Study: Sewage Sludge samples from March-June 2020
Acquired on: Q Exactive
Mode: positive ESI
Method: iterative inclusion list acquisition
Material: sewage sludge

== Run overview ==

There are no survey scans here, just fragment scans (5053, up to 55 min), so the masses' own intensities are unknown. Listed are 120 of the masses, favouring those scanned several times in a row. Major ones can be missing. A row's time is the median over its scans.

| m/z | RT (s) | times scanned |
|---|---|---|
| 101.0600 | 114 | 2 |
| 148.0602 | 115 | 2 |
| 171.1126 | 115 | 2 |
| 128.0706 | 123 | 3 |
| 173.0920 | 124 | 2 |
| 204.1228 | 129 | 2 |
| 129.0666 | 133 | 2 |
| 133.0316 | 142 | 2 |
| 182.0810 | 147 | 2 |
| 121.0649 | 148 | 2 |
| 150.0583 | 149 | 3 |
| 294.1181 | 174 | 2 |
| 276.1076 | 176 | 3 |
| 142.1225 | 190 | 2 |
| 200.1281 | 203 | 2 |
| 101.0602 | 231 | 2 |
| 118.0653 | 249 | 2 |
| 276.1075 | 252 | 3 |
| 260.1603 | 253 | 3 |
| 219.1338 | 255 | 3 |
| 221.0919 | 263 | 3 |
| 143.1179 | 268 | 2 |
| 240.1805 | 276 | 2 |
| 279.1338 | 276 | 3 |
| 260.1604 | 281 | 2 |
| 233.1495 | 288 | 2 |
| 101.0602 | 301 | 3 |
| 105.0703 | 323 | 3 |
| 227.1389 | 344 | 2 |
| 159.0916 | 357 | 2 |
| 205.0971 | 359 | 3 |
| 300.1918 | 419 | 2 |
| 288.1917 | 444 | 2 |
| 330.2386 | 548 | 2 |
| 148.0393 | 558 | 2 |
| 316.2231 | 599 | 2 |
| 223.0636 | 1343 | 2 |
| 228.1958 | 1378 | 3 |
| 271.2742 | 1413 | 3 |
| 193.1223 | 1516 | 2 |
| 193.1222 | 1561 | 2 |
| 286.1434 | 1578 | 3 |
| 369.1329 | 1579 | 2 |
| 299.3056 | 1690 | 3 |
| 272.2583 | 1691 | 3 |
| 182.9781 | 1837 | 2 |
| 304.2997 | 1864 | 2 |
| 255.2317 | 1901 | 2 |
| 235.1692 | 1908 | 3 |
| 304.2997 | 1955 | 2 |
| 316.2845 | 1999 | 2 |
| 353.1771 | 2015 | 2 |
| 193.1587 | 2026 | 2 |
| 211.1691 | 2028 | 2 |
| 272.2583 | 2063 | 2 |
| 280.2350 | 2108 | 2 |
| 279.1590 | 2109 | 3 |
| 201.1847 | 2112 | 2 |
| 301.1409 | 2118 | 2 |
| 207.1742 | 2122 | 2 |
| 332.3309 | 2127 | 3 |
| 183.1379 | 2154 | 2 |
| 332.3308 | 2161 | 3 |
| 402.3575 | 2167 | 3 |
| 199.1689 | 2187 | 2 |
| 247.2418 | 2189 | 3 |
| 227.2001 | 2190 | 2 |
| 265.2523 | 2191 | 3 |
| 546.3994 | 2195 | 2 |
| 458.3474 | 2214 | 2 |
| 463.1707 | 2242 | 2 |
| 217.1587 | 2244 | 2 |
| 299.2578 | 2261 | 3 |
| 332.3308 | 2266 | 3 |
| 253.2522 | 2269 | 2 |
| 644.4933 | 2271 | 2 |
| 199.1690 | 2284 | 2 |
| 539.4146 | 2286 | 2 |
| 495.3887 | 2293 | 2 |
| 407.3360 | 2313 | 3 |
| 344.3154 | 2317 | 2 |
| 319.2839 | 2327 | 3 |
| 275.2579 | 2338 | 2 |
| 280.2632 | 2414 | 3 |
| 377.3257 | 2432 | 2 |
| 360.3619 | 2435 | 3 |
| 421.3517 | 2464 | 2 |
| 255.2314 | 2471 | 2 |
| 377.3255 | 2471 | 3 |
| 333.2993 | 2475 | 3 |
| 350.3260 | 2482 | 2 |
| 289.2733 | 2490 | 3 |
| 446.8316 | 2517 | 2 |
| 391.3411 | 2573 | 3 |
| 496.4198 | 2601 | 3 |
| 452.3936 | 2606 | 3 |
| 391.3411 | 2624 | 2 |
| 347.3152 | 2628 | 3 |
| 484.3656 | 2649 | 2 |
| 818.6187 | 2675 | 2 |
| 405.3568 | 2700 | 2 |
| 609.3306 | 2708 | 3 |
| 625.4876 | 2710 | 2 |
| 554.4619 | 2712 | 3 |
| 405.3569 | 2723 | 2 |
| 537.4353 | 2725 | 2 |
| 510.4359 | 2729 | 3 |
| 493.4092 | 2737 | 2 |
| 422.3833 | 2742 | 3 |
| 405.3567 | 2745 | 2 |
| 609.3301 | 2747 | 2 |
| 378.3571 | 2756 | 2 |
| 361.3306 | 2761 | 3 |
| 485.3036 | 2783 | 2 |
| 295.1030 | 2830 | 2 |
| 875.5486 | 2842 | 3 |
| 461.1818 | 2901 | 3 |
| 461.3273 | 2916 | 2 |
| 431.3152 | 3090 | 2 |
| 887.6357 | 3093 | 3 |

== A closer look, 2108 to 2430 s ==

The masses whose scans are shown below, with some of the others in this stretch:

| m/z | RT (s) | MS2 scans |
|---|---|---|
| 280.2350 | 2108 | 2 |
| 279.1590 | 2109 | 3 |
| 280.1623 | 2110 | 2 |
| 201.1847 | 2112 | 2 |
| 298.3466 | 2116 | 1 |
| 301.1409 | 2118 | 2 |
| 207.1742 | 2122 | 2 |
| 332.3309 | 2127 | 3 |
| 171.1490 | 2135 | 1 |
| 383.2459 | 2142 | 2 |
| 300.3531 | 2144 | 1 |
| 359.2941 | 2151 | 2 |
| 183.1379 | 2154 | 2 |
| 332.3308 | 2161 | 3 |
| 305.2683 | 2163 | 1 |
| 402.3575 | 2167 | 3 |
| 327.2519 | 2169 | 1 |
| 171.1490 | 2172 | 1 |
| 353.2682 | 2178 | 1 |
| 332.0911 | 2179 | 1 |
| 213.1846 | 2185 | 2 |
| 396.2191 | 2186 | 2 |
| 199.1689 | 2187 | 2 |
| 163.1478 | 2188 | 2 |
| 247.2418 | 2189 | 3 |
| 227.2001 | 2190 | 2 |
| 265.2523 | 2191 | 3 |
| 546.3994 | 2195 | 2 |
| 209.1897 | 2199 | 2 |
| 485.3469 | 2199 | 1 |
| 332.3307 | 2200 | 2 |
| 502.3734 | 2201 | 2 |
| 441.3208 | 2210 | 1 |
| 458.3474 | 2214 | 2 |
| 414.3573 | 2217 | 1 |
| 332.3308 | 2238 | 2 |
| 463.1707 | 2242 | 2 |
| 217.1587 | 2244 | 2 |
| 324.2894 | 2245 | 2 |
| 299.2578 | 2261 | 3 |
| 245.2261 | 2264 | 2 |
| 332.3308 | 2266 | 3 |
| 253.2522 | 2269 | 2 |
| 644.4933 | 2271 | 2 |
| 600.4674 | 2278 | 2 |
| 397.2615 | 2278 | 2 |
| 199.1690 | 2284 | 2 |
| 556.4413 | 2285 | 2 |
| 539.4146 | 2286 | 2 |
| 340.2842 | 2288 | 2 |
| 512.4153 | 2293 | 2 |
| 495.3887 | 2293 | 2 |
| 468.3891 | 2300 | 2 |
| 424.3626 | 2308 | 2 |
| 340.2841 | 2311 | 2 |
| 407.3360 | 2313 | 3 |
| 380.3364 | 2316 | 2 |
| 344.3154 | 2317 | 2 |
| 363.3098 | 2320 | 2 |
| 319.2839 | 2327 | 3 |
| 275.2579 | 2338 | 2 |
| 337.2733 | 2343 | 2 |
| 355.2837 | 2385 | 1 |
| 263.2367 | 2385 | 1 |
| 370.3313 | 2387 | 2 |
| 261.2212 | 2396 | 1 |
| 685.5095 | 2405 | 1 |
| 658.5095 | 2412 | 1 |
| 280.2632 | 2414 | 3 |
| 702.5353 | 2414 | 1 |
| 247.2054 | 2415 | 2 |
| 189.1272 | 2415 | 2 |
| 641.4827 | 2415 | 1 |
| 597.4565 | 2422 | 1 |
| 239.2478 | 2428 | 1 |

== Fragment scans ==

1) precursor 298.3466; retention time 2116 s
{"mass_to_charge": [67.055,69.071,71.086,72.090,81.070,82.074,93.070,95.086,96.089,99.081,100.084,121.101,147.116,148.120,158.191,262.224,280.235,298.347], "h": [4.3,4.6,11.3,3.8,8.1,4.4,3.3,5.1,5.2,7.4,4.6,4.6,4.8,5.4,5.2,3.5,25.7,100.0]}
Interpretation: Best ion formula, uncertain: C20H44N+. The call may need more than this one scan.

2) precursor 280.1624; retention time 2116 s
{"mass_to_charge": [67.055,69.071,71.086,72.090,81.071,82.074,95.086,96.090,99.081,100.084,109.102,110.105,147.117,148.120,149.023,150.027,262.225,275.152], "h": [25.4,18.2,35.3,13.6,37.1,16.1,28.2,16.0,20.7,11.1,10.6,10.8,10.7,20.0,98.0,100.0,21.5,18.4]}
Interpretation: Ion C16H23O4+, likely [M+H]+ of C16H22O4; structure open. What was isolated is the M+1 isotope of that ion.

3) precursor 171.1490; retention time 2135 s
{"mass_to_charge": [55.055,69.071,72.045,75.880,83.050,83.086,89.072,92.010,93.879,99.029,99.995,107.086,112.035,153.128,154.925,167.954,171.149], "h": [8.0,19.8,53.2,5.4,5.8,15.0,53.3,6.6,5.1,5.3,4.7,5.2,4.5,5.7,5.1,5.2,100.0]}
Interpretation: Tentatively 3-Cyclohexyl-1,1-dimethylurea, CN(C)C(=O)NC1CCCCC1 (C9H18N2O, [M+H]+).
Fragment ions: m/z 55.055 C4H7+; m/z 69.071 C5H9+; m/z 72.045 C3H6NO+ (C6H13N lost); m/z 83.050 C5H7O+ (C4H12N2 lost); m/z 83.086 C6H11+ (C3H8N2O lost); m/z 89.072 C3H9N2O+ (C6H10 lost); m/z 107.086 C8H11+; m/z 171.149 C9H19N2O+ (precursor)
Structure candidates for C9H18N2O [M+H]+, most likely first: 3-Cyclohexyl-1,1-dimethylurea, CN(C)C(=O)NC1CCCCC1, p=0.59; something else, p=0.41

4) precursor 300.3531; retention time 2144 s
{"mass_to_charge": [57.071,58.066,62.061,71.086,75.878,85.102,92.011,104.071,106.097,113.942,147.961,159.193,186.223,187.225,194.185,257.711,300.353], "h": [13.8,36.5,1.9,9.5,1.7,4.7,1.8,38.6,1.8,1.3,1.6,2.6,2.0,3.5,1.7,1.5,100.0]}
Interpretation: Fragments with one fitting formula: 85.102 C6H13+, 71.086 C5H11+. No formula scored well. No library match.

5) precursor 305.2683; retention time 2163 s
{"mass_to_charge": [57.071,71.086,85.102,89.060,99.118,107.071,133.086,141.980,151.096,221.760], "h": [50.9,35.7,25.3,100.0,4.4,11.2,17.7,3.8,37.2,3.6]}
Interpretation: Likely 2-[2-(2-undecoxyethoxy)ethoxy]ethanol, CCCCCCCCCCCOCCOCCOCCO or a close isomer (C17H36O4, [M+H]+). Likely class: Organooxygen compounds.
Fragment ions: m/z 57.071 C4H9+; m/z 71.086 C5H11+; m/z 85.102 C6H13+; m/z 99.118 C7H15+; m/z 107.071 C4H11O3+; m/z 151.096 C6H15O4+

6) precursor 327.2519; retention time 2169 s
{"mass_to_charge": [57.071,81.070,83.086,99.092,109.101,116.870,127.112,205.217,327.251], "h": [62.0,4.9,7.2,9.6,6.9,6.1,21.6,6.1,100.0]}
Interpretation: Fragments with one fitting formula: 127.112 C8H15O+, 109.101 C8H13+, 99.092 C5H11N2+, 83.086 C6H11+, 81.070 C6H9+. No formula scored well. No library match.

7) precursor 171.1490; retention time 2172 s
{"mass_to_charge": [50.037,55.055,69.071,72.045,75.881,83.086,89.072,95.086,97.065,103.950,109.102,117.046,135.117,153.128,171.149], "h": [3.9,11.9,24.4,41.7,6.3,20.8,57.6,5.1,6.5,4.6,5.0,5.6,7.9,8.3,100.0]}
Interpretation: Tentatively 3-Cyclohexyl-1,1-dimethylurea, CN(C)C(=O)NC1CCCCC1 (C9H18N2O, [M+H]+).
Fragment ions: m/z 55.055 C4H7+; m/z 69.071 C5H9+; m/z 72.045 C3H6NO+ (C6H13N lost); m/z 83.086 C6H11+ (C3H8N2O lost); m/z 89.072 C3H9N2O+ (C6H10 lost); m/z 95.086 C7H11+ (C2H8N2O lost); m/z 97.065 C6H9O+ (C3H10N2 lost); m/z 109.102 C8H13+ (CH6N2O lost); m/z 171.149 C9H19N2O+ (precursor)
Structure candidates for C9H18N2O [M+H]+, most likely first: 3-Cyclohexyl-1,1-dimethylurea, CN(C)C(=O)NC1CCCCC1, p=0.59; something else, p=0.41

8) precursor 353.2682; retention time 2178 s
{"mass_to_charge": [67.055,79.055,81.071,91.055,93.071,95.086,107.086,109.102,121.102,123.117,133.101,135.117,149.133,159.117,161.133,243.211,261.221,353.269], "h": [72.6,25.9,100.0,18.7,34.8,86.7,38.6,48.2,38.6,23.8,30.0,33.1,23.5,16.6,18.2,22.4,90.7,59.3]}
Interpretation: A weak lead: MG 18:3, C21H36O4, [M+H]+.
Fragment ions: m/z 67.055 C5H7+; m/z 79.055 C6H7+; m/z 81.071 C6H9+; m/z 91.055 C7H7+; m/z 93.071 C7H9+; m/z 95.086 C7H11+; m/z 107.086 C8H11+; m/z 109.102 C8H13+; m/z 121.102 C9H13+; m/z 123.117 C9H15+; m/z 133.101 C10H13+; m/z 135.117 C10H15+; m/z 149.133 C11H17+; m/z 159.117 C12H15+; m/z 161.133 C12H17+; m/z 243.211 C18H27+; m/z 353.269 C21H37O4+ (precursor)

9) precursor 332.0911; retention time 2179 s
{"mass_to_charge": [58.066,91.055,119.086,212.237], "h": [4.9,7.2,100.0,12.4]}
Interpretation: Fragments with one fitting formula: 119.086 C9H11+, 91.055 C7H7+. Ranked ion formulas (unconfirmed): C20H14NO4+ 0.55. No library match.

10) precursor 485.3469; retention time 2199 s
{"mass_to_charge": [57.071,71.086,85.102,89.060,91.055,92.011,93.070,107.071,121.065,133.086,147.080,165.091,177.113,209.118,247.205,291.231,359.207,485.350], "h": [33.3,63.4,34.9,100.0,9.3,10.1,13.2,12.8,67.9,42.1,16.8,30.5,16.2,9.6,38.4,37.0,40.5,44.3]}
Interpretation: Tentatively CCCCCCCCCc1ccc(OCCOCCOCCOCCOCCOCCO)cc1 or a related isomer (C27H48O7, [M+H]+). Likely class: Phenol ethers.
Fragment ions: m/z 57.071 C4H9+; m/z 71.086 C5H11+; m/z 85.102 C6H13+; m/z 91.055 C7H7+; m/z 93.070 C7H9+; m/z 107.071 C4H11O3+; m/z 121.065 C8H9O+; m/z 147.080 C10H11O+; m/z 165.091 C10H13O2+; m/z 209.118 C12H17O3+; m/z 359.207 C18H31O7+; m/z 485.350 C27H49O7+ (precursor)
Structure candidates for C27H48O7 [M+H]+, most likely first: CCCCCCCCCc1ccc(OCCOCCOCCOCCOCCOCCO)cc1, p=0.32; CCCCCCC(C)(C)c1ccc(OCCOCCOCCOCCOCCOCCO)cc1, p=0.12; CCC(C)CCC(CC)c1ccc(OCCOCCOCCOCCOCCOCCO)cc1, p=0.04; something else, p=0.52

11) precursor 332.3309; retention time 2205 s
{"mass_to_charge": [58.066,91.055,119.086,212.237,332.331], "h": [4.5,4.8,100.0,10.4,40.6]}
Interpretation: Likely dodecyl-[(4-ethylphenyl)methyl]-dimethylazanium, CCCCCCCCCCCC[N+](C)(C)Cc1ccc(CC)cc1 or a close isomer (C23H42N, [M]+). Likely class: Benzene and substituted derivatives.
Fragment ions: m/z 58.066 C3H8N+; m/z 91.055 C7H7+; m/z 119.086 C9H11+; m/z 212.237 C14H30N+; m/z 332.331 C23H42N+ (precursor)

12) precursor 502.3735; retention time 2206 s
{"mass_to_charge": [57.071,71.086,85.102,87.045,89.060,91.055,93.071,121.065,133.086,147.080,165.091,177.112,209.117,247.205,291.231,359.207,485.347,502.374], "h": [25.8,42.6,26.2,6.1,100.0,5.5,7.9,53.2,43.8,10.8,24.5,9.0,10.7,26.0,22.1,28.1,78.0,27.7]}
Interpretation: Comes out with scan 10, and together they fit one molecule, C27H48O7, as [M+H]+ there and [M+NH4]+ here. So this ion is probably C27H52NO7+.
Fragment ions: m/z 57.071 C4H9+; m/z 71.086 C5H11+; m/z 85.102 C6H13+; m/z 87.045 C4H7O2+; m/z 91.055 C7H7+; m/z 93.071 C7H9+; m/z 121.065 C8H9O+; m/z 147.080 C10H11O+; m/z 165.091 C10H13O2+; m/z 209.117 C12H17O3+; m/z 359.207 C18H31O7+; m/z 502.374 C27H52NO7+ (precursor)
Structure candidates for C27H48O7 [M+NH4]+, most likely first: CCCCCCC(C)(C)c1ccc(OCCOCCOCCOCCOCCOCCO)cc1, p=0.21; CCCCCCCCCc1ccc(OCCOCCOCCOCCOCCOCCO)cc1, p=0.14; something else, p=0.65

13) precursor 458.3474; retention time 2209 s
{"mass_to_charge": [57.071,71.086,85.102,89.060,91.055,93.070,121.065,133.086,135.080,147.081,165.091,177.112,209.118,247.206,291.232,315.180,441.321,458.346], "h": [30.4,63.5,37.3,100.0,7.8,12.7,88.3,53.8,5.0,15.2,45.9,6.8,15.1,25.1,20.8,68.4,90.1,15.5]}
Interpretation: Ion C25H48NO6+, likely [M+NH4]+ of C25H44O6; structure open. Likely class: Benzene and substituted derivatives.
Fragment ions: m/z 57.071 C4H9+; m/z 71.086 C5H11+; m/z 85.102 C6H13+; m/z 91.055 C7H7+; m/z 93.070 C7H9+; m/z 121.065 C8H9O+; m/z 135.080 C9H11O+; m/z 147.081 C10H11O+; m/z 165.091 C10H13O2+; m/z 209.118 C12H17O3+; m/z 247.206 C17H27O+; m/z 458.346 C25H48NO6+ (precursor)
Structure candidates for C25H44O6 [M+NH4]+, most likely first: CCCCCCC(C)(C)c1ccc(OCCOCCOCCOCCOCCO)cc1, p=0.28; CCCCCCCCCc1ccc(OCCOCCOCCOCCOCCO)cc1, p=0.14; something else, p=0.58

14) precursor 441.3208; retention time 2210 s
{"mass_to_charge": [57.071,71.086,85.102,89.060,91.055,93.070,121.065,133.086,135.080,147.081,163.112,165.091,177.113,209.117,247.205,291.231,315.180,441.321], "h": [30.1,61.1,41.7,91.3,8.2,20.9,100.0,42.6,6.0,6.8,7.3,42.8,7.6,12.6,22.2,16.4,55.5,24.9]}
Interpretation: Comes out with scan 13, and together they fit one molecule, C25H44O6, as [M+NH4]+ there and [M+H]+ here. Tentatively CCCCCCC(C)(C)c1ccc(OCCOCCOCCOCCOCCO)cc1 or a related isomer (C25H44O6, [M+H]+).
Fragment ions: m/z 57.071 C4H9+; m/z 71.086 C5H11+; m/z 85.102 C6H13+; m/z 91.055 C7H7+; m/z 93.070 C7H9+; m/z 121.065 C8H9O+; m/z 135.080 C9H11O+; m/z 147.081 C10H11O+; m/z 163.112 C11H15O+; m/z 165.091 C10H13O2+; m/z 209.117 C12H17O3+; m/z 441.321 C25H45O6+ (precursor)
Structure candidates for C25H44O6 [M+H]+, most likely first: CCCCCCC(C)(C)c1ccc(OCCOCCOCCOCCOCCO)cc1, p=0.16; CCCCCCCCCc1ccc(OCCOCCOCCOCCOCCO)cc1, p=0.13; something else, p=0.71

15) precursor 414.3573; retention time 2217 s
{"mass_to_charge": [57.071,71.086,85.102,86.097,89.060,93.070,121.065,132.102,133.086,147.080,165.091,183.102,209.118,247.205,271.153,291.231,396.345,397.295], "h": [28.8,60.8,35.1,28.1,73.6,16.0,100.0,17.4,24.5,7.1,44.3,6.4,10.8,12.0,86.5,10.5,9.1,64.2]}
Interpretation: Best ion formula, uncertain: C24H48NO4+.
Fragment ions: m/z 57.071 C4H9+; m/z 71.086 C5H11+; m/z 85.102 C6H13+; m/z 93.070 C7H9+; m/z 121.065 C8H9O+; m/z 147.080 C10H11O+; m/z 165.091 C10H13O2+; m/z 183.102 C10H15O3+; m/z 209.118 C12H17O3+

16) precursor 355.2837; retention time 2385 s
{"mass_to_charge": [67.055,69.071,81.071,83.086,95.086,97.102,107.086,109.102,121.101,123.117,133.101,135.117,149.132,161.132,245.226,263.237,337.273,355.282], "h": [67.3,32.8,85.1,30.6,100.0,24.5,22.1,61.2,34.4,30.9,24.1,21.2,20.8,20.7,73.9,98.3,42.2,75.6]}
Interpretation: Lipid MG 18:2 (C21H38O4, [M+H]+), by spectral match. Class: monoacylglycerol.
Fragment ions: m/z 81.071 C6H9+; m/z 83.086 C6H11+; m/z 95.086 C7H11+; m/z 97.102 C7H13+; m/z 107.086 C8H11+; m/z 109.102 C8H13+; m/z 121.101 C9H13+; m/z 123.117 C9H15+; m/z 133.101 C10H13+; m/z 135.117 C10H15+; m/z 149.132 C11H17+; m/z 161.132 C12H17+; m/z 355.282 C21H39O4+ (precursor)

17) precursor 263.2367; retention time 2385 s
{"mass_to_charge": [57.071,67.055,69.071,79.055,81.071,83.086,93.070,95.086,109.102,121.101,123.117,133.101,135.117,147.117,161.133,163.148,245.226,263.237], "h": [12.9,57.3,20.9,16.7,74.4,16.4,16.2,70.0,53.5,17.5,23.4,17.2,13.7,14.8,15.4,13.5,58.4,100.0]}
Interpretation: The ion is C18H31O+. Likely class: Fatty Acyls.
Fragment ions: m/z 57.071 C4H9+; m/z 67.055 C5H7+; m/z 69.071 C5H9+; m/z 79.055 C6H7+; m/z 81.071 C6H9+; m/z 83.086 C6H11+; m/z 93.070 C7H9+; m/z 95.086 C7H11+; m/z 109.102 C8H13+; m/z 121.101 C9H13+; m/z 123.117 C9H15+; m/z 133.101 C10H13+; m/z 135.117 C10H15+; m/z 147.117 C11H15+; m/z 161.133 C12H17+; m/z 163.148 C12H19+; m/z 263.237 C18H31O+ (precursor)

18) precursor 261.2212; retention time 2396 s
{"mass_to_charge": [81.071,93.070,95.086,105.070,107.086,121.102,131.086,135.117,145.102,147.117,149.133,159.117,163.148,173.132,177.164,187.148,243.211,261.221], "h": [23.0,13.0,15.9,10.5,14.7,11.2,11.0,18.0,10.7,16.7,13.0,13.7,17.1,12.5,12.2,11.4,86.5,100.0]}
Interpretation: The ion is C18H29O+.
Fragment ions: m/z 81.071 C6H9+; m/z 93.070 C7H9+; m/z 95.086 C7H11+; m/z 105.070 C8H9+; m/z 107.086 C8H11+; m/z 121.102 C9H13+; m/z 131.086 C10H11+; m/z 135.117 C10H15+; m/z 145.102 C11H13+; m/z 147.117 C11H15+; m/z 149.133 C11H17+; m/z 159.117 C12H15+; m/z 163.148 C12H19+ (C6H10O lost); m/z 177.164 C13H21+ (C5H8O lost); m/z 187.148 C14H19+ (C4H10O lost); m/z 243.211 C18H27+ (H2O lost); m/z 261.221 C18H29O+ (precursor)

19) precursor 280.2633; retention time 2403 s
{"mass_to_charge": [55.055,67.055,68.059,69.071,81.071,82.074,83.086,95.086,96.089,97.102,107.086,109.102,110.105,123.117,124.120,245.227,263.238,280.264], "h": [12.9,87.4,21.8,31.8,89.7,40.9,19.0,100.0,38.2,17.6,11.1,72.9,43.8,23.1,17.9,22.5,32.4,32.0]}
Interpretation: The ion is C18H34NO+. Likely class: Fatty Acyls.
Fragment ions: m/z 55.055 C4H7+; m/z 67.055 C5H7+; m/z 69.071 C5H9+; m/z 81.071 C6H9+; m/z 83.086 C6H11+; m/z 95.086 C7H11+; m/z 97.102 C7H13+; m/z 107.086 C8H11+; m/z 109.102 C8H13+; m/z 123.117 C9H15+; m/z 245.227 C18H29+ (H2O + NH3 lost); m/z 263.238 C18H31O+ (NH3 lost); m/z 280.264 C18H34NO+ (precursor)

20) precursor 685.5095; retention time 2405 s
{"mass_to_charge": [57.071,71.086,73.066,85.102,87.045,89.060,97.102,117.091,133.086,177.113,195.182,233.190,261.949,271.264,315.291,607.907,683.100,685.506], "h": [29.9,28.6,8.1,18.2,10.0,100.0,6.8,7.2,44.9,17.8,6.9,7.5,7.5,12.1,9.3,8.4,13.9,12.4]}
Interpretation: Ion C35H73O12+, likely [M+H]+ of C35H72O12; structure open. Likely class: Organooxygen compounds.
Fragment ions: m/z 57.071 C4H9+; m/z 71.086 C5H11+; m/z 73.066 C4H9O+; m/z 85.102 C6H13+; m/z 87.045 C4H7O2+; m/z 89.060 C4H9O2+; m/z 97.102 C7H13+; m/z 117.091 C6H13O2+; m/z 133.086 C6H13O3+; m/z 177.113 C8H17O4+; m/z 233.190 C16H25O+; m/z 271.264 C17H35O2+; m/z 315.291 C19H39O3+; m/z 685.506 C35H73O12+ (precursor)

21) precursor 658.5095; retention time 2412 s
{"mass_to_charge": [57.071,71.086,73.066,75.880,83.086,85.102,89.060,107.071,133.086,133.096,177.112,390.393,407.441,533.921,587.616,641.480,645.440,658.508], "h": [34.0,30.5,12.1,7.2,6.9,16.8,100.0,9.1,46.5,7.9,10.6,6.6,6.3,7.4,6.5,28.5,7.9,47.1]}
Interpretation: Tentatively C13-Alcohol-10-ethoxylate, CCCCCCCCCCCCCOCCOCCOCCOCCOCCOCCOCCOCCOCCOCCO or a related isomer (C33H68O11, [M+NH4]+). Likely class: Organooxygen compounds.
Fragment ions: m/z 57.071 C4H9+; m/z 71.086 C5H11+; m/z 73.066 C4H9O+; m/z 83.086 C6H11+; m/z 85.102 C6H13+; m/z 89.060 C4H9O2+; m/z 107.071 C4H11O3+; m/z 133.086 C6H13O3+; m/z 177.112 C8H17O4+; m/z 658.508 C33H72NO11+ (precursor)
Structure candidates for C33H68O11 [M+NH4]+, most likely first: C13-Alcohol-10-ethoxylate, CCCCCCCCCCCCCOCCOCCOCCOCCOCCOCCOCCOCCOCCOCCO, p=0.38; CC(C)CCCCCCCCCCOCCOCCOCCOCCOCCOCCOCCOCCOCCOCCO, p=0.04; something else, p=0.58

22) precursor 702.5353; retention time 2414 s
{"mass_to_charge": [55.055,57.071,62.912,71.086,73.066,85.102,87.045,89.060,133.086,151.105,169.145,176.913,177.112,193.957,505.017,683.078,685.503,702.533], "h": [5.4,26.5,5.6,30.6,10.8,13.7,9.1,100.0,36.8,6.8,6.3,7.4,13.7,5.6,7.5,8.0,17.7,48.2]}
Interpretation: Ion C35H76NO12+, likely [M+NH4]+ of C35H72O12; structure open. Likely class: Organooxygen compounds.
Fragment ions: m/z 55.055 C4H7+; m/z 57.071 C4H9+; m/z 71.086 C5H11+; m/z 73.066 C4H9O+; m/z 85.102 C6H13+; m/z 87.045 C4H7O2+; m/z 89.060 C4H9O2+; m/z 133.086 C6H13O3+; m/z 702.533 C35H76NO12+ (precursor)

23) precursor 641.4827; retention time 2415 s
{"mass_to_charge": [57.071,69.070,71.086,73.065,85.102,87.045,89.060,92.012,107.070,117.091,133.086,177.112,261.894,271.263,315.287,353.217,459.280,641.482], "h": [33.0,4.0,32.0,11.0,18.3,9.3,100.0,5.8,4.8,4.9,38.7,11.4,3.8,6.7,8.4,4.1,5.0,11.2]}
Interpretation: Comes out with scan 21, and the two masses fit one molecule, C33H68O11, as [M+NH4]+ there and [M+H]+ here. So this ion is probably C33H69O11+.
Fragment ions: m/z 57.071 C4H9+; m/z 71.086 C5H11+; m/z 73.065 C4H9O+; m/z 85.102 C6H13+; m/z 87.045 C4H7O2+; m/z 89.060 C4H9O2+; m/z 107.070 C4H11O3+; m/z 117.091 C6H13O2+; m/z 133.086 C6H13O3+; m/z 177.112 C8H17O4+; m/z 459.280 C20H43O11+; m/z 641.482 C33H69O11+ (precursor)

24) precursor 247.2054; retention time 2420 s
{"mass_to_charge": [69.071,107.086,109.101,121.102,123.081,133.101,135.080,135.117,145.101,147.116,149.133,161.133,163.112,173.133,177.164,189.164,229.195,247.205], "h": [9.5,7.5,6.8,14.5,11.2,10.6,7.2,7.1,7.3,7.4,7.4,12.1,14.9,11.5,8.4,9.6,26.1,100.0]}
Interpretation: The ion is C17H27O+. Likely class: Prenol lipids.
Fragment ions: m/z 69.071 C5H9+; m/z 107.086 C8H11+; m/z 109.101 C8H13+; m/z 121.102 C9H13+; m/z 123.081 C8H11O+; m/z 133.101 C10H13+; m/z 135.080 C9H11O+; m/z 135.117 C10H15+; m/z 145.101 C11H13+; m/z 147.116 C11H15+; m/z 149.133 C11H17+ (C6H10O lost); m/z 161.133 C12H17+ (C5H10O lost); m/z 163.112 C11H15O+ (C6H12 lost); m/z 173.133 C13H17+ (C4H10O lost); m/z 177.164 C13H21+ (C4H6O lost); m/z 189.164 C14H21+ (C3H6O lost); m/z 229.195 C17H25+ (H2O lost); m/z 247.205 C17H27O+ (precursor)
Structure candidates for C17H26O [M+H]+, most likely first: Acetylcedrene, CC(=O)C1=C(C)C2CC3(C1)C(C)CCC3C2(C)C, p=0.09; C=C1CCC23CC1C(C)(C)C2C(C(C)=O)CC3C, p=0.04; something else, p=0.87

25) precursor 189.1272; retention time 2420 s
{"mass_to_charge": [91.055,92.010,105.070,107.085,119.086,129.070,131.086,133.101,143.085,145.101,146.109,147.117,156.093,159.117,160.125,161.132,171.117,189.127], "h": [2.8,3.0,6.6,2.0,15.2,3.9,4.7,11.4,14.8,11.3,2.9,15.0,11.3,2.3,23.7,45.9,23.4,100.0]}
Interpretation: The ion is C13H17O+.
Fragment ions: m/z 91.055 C7H7+ (C6H10O lost); m/z 105.070 C8H9+ (C5H8O lost); m/z 107.085 C8H11+ (C5H6O lost); m/z 119.086 C9H11+ (C4H6O lost); m/z 129.070 C10H9+ (C3H8O lost); m/z 131.086 C10H11+ (C3H6O lost); m/z 133.101 C10H13+ (C3H4O lost); m/z 143.085 C11H11+ (C2H6O lost); m/z 145.101 C11H13+ (C2H4O lost); m/z 147.117 C11H15+ (C2H2O lost); m/z 156.093 C12H12+•; m/z 159.117 C12H15+ (CH2O lost); m/z 160.125 C12H16+•; m/z 161.132 C12H17+ (CO lost); m/z 171.117 C13H15+ (H2O lost); m/z 189.127 C13H17O+ (precursor)

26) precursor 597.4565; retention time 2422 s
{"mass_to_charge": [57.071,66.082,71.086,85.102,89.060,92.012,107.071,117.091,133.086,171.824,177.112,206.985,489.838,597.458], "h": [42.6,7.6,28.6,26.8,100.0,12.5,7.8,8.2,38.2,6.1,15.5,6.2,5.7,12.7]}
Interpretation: Ion C31H65O10+, likely [M+H]+ of C31H64O10; structure open. Likely class: Organooxygen compounds.
Fragment ions: m/z 57.071 C4H9+; m/z 71.086 C5H11+; m/z 85.102 C6H13+; m/z 89.060 C4H9O2+; m/z 107.071 C4H11O3+; m/z 117.091 C6H13O2+; m/z 133.086 C6H13O3+; m/z 177.112 C8H17O4+; m/z 597.458 C31H65O10+ (precursor)
Structure candidates for C31H64O10 [M+H]+, most likely first: CCCCCCCCCCCCCOCCOCCOCCOCCOCCOCCOCCOCCOCCO, p=0.29; CC(C)CCCCCCCCCCOCCOCCOCCOCCOCCOCCOCCOCCOCCO, p=0.06; CCCCCCCCCCC(C)COCCOCCOCCOCCOCCOCCOCCOCCOCCO, p=0.03; something else, p=0.62

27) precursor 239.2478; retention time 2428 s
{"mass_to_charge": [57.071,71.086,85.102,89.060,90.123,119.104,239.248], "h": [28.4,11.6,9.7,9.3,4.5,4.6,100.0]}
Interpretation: The ion is C15H31N2+.
Fragment ions: m/z 57.071 C4H9+; m/z 71.086 C5H11+; m/z 85.102 C6H13+; m/z 239.248 C15H31N2+ (precursor)

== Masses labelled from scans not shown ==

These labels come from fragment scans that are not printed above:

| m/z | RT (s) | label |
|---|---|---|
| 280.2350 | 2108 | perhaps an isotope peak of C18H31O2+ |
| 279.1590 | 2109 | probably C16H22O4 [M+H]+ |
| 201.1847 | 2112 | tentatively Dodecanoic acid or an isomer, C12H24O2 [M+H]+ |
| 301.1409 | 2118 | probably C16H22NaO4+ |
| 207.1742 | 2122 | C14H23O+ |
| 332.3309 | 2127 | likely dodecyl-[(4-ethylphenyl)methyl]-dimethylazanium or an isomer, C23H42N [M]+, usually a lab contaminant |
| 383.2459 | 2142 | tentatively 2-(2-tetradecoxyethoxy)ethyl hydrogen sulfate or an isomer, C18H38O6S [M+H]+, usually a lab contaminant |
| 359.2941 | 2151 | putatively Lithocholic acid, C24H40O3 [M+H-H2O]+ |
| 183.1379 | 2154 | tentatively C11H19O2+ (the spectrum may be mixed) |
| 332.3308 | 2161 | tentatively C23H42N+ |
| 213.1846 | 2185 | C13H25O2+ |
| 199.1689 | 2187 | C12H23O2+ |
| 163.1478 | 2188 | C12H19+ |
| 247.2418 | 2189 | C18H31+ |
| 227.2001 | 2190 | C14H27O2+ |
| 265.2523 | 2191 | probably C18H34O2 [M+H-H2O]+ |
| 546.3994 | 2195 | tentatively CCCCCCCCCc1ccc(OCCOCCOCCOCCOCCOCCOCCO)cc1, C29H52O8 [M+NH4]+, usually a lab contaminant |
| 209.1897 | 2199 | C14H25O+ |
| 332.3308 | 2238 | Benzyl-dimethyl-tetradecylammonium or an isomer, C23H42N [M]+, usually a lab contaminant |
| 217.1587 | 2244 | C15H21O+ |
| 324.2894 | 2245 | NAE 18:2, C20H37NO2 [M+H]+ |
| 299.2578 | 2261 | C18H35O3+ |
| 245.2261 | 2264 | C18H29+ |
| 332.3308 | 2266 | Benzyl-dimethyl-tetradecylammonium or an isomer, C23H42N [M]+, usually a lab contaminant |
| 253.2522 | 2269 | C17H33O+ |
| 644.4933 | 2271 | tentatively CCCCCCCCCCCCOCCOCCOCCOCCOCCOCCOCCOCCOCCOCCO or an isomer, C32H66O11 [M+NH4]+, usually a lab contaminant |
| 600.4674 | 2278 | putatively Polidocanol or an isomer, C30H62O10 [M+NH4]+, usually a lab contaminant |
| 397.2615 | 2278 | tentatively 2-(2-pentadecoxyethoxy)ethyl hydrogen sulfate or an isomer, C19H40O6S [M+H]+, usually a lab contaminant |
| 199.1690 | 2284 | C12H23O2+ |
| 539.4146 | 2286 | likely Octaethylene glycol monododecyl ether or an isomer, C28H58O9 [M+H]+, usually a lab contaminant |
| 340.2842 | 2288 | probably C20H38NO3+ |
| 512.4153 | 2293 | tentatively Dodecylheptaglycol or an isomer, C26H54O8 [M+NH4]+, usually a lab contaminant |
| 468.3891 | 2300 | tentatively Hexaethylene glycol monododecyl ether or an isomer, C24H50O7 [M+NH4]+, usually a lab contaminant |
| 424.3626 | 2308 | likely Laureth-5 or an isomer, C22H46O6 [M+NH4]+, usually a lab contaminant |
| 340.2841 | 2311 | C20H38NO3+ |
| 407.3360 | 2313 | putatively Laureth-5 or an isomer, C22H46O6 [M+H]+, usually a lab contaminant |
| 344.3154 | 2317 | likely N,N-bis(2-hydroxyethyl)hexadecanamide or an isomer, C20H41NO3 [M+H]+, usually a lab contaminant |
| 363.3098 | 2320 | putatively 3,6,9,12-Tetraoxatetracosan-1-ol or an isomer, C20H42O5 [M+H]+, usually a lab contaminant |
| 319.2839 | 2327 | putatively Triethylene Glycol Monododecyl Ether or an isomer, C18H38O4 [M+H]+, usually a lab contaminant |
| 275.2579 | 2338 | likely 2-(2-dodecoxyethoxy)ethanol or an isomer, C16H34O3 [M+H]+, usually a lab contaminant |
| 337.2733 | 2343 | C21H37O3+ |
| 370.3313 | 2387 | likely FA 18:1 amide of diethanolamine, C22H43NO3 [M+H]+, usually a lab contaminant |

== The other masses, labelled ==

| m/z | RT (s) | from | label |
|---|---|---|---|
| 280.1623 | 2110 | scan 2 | perhaps an isotope peak of C16H23O4+ |
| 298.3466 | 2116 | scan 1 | tentatively C20H44N+ |
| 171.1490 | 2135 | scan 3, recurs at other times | tentatively 3-Cyclohexyl-1,1-dimethylurea, C9H18N2O [M+H]+ (perhaps background, or a peak's tail) |
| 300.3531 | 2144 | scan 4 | unknown |
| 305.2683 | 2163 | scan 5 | likely 2-[2-(2-undecoxyethoxy)ethoxy]ethanol or an isomer, C17H36O4 [M+H]+, usually a lab contaminant |
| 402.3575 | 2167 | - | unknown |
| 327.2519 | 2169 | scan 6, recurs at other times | unknown (perhaps background, or a peak's tail) |
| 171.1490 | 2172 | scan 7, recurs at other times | tentatively 3-Cyclohexyl-1,1-dimethylurea, C9H18N2O [M+H]+ (perhaps background, or a peak's tail) |
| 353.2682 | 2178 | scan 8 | tentatively MG 18:3, C21H36O4 [M+H]+, though it lies in a PEG-type series |
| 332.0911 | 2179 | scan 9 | unknown |
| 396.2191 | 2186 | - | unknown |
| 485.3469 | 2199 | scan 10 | tentatively CCCCCCCCCc1ccc(OCCOCCOCCOCCOCCOCCO)cc1 or an isomer, C27H48O7 [M+H]+, usually a lab contaminant |
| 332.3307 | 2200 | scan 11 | likely dodecyl-[(4-ethylphenyl)methyl]-dimethylazanium or an isomer, C23H42N [M]+, usually a lab contaminant |
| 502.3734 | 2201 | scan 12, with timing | probably [M+NH4]+ of the molecule that gives 485.3469 (tentatively CCCCCCCCCc1ccc(OCCOCCOCCOCCOCCOCCO)cc1 or an isomer), usually a lab contaminant |
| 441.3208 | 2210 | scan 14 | tentatively CCCCCCC(C)(C)c1ccc(OCCOCCOCCOCCOCCO)cc1 or an isomer, C25H44O6 [M+H]+, usually a lab contaminant |
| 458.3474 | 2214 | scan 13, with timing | probably [M+NH4]+ of the molecule that gives 441.3208 (tentatively CCCCCCC(C)(C)c1ccc(OCCOCCOCCOCCOCCO)cc1 or an isomer), usually a lab contaminant |
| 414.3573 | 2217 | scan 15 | tentatively C24H48NO4+ |
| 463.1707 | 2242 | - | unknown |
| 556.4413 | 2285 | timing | probably [M+NH4]+ of the molecule that gives 539.4146 (likely Octaethylene glycol monododecyl ether or an isomer), usually a lab contaminant |
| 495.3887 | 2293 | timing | probably [M+H]+ of the molecule that gives 512.4153 (tentatively Dodecylheptaglycol or an isomer), usually a lab contaminant |
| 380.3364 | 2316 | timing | probably [M+NH4]+ of the molecule that gives 363.3098 (putatively 3,6,9,12-Tetraoxatetracosan-1-ol or an isomer), usually a lab contaminant |
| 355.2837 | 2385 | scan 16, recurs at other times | putatively MG 18:2, C21H38O4 [M+H]+ (perhaps background, or a peak's tail) |
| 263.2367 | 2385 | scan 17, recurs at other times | C18H31O+ (perhaps background, or a peak's tail) |
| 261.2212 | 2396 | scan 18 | C18H29O+ |
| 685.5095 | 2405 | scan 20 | probably C35H72O12 [M+H]+, in a PEG-type series, so probably a contaminant |
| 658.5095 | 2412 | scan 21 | tentatively C13-Alcohol-10-ethoxylate or an isomer, C33H68O11 [M+NH4]+, usually a lab contaminant |
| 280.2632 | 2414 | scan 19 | C18H34NO+ |
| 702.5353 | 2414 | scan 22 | probably C35H72O12 [M+NH4]+ |
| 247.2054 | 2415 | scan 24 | C17H27O+ |
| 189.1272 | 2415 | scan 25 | C13H17O+ |
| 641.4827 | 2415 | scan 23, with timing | probably [M+H]+ of the molecule that gives 658.5095 (tentatively C13-Alcohol-10-ethoxylate or an isomer), usually a lab contaminant |
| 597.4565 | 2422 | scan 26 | probably C31H64O10 [M+H]+, in a PEG-type series, so probably a contaminant |
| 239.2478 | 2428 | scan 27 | C15H31N2+ |

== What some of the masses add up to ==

- At 2199 s, 2 masses probably come from one molecule, tentatively CCCCCCCCCc1ccc(OCCOCCOCCOCCOCCOCCO)cc1 or an isomer (C27H48O7), usually a lab contaminant: 485.3469 [M+H]+ and 502.3734 [M+NH4]+.
- At 2210 s, 2 masses probably come from one molecule, tentatively CCCCCCC(C)(C)c1ccc(OCCOCCOCCOCCOCCO)cc1 or an isomer (C25H44O6), usually a lab contaminant: 441.3208 [M+H]+ and 458.3474 [M+NH4]+.
- At 2286 s, 2 masses probably come from one molecule, likely Octaethylene glycol monododecyl ether or an isomer (C28H58O9), usually a lab contaminant: 539.4146 [M+H]+ and 556.4413 [M+NH4]+.
- At 2293 s, 2 masses probably come from one molecule, tentatively Dodecylheptaglycol or an isomer (C26H54O8), usually a lab contaminant: 512.4153 [M+NH4]+ and 495.3887 [M+H]+.
- At 2320 s, 2 masses probably come from one molecule, putatively 3,6,9,12-Tetraoxatetracosan-1-ol or an isomer (C20H42O5), usually a lab contaminant: 363.3098 [M+H]+ and 380.3364 [M+NH4]+.
- At 2412 s, 2 masses probably come from one molecule, tentatively C13-Alcohol-10-ethoxylate or an isomer (C33H68O11), usually a lab contaminant: 658.5095 [M+NH4]+ and 641.4827 [M+H]+.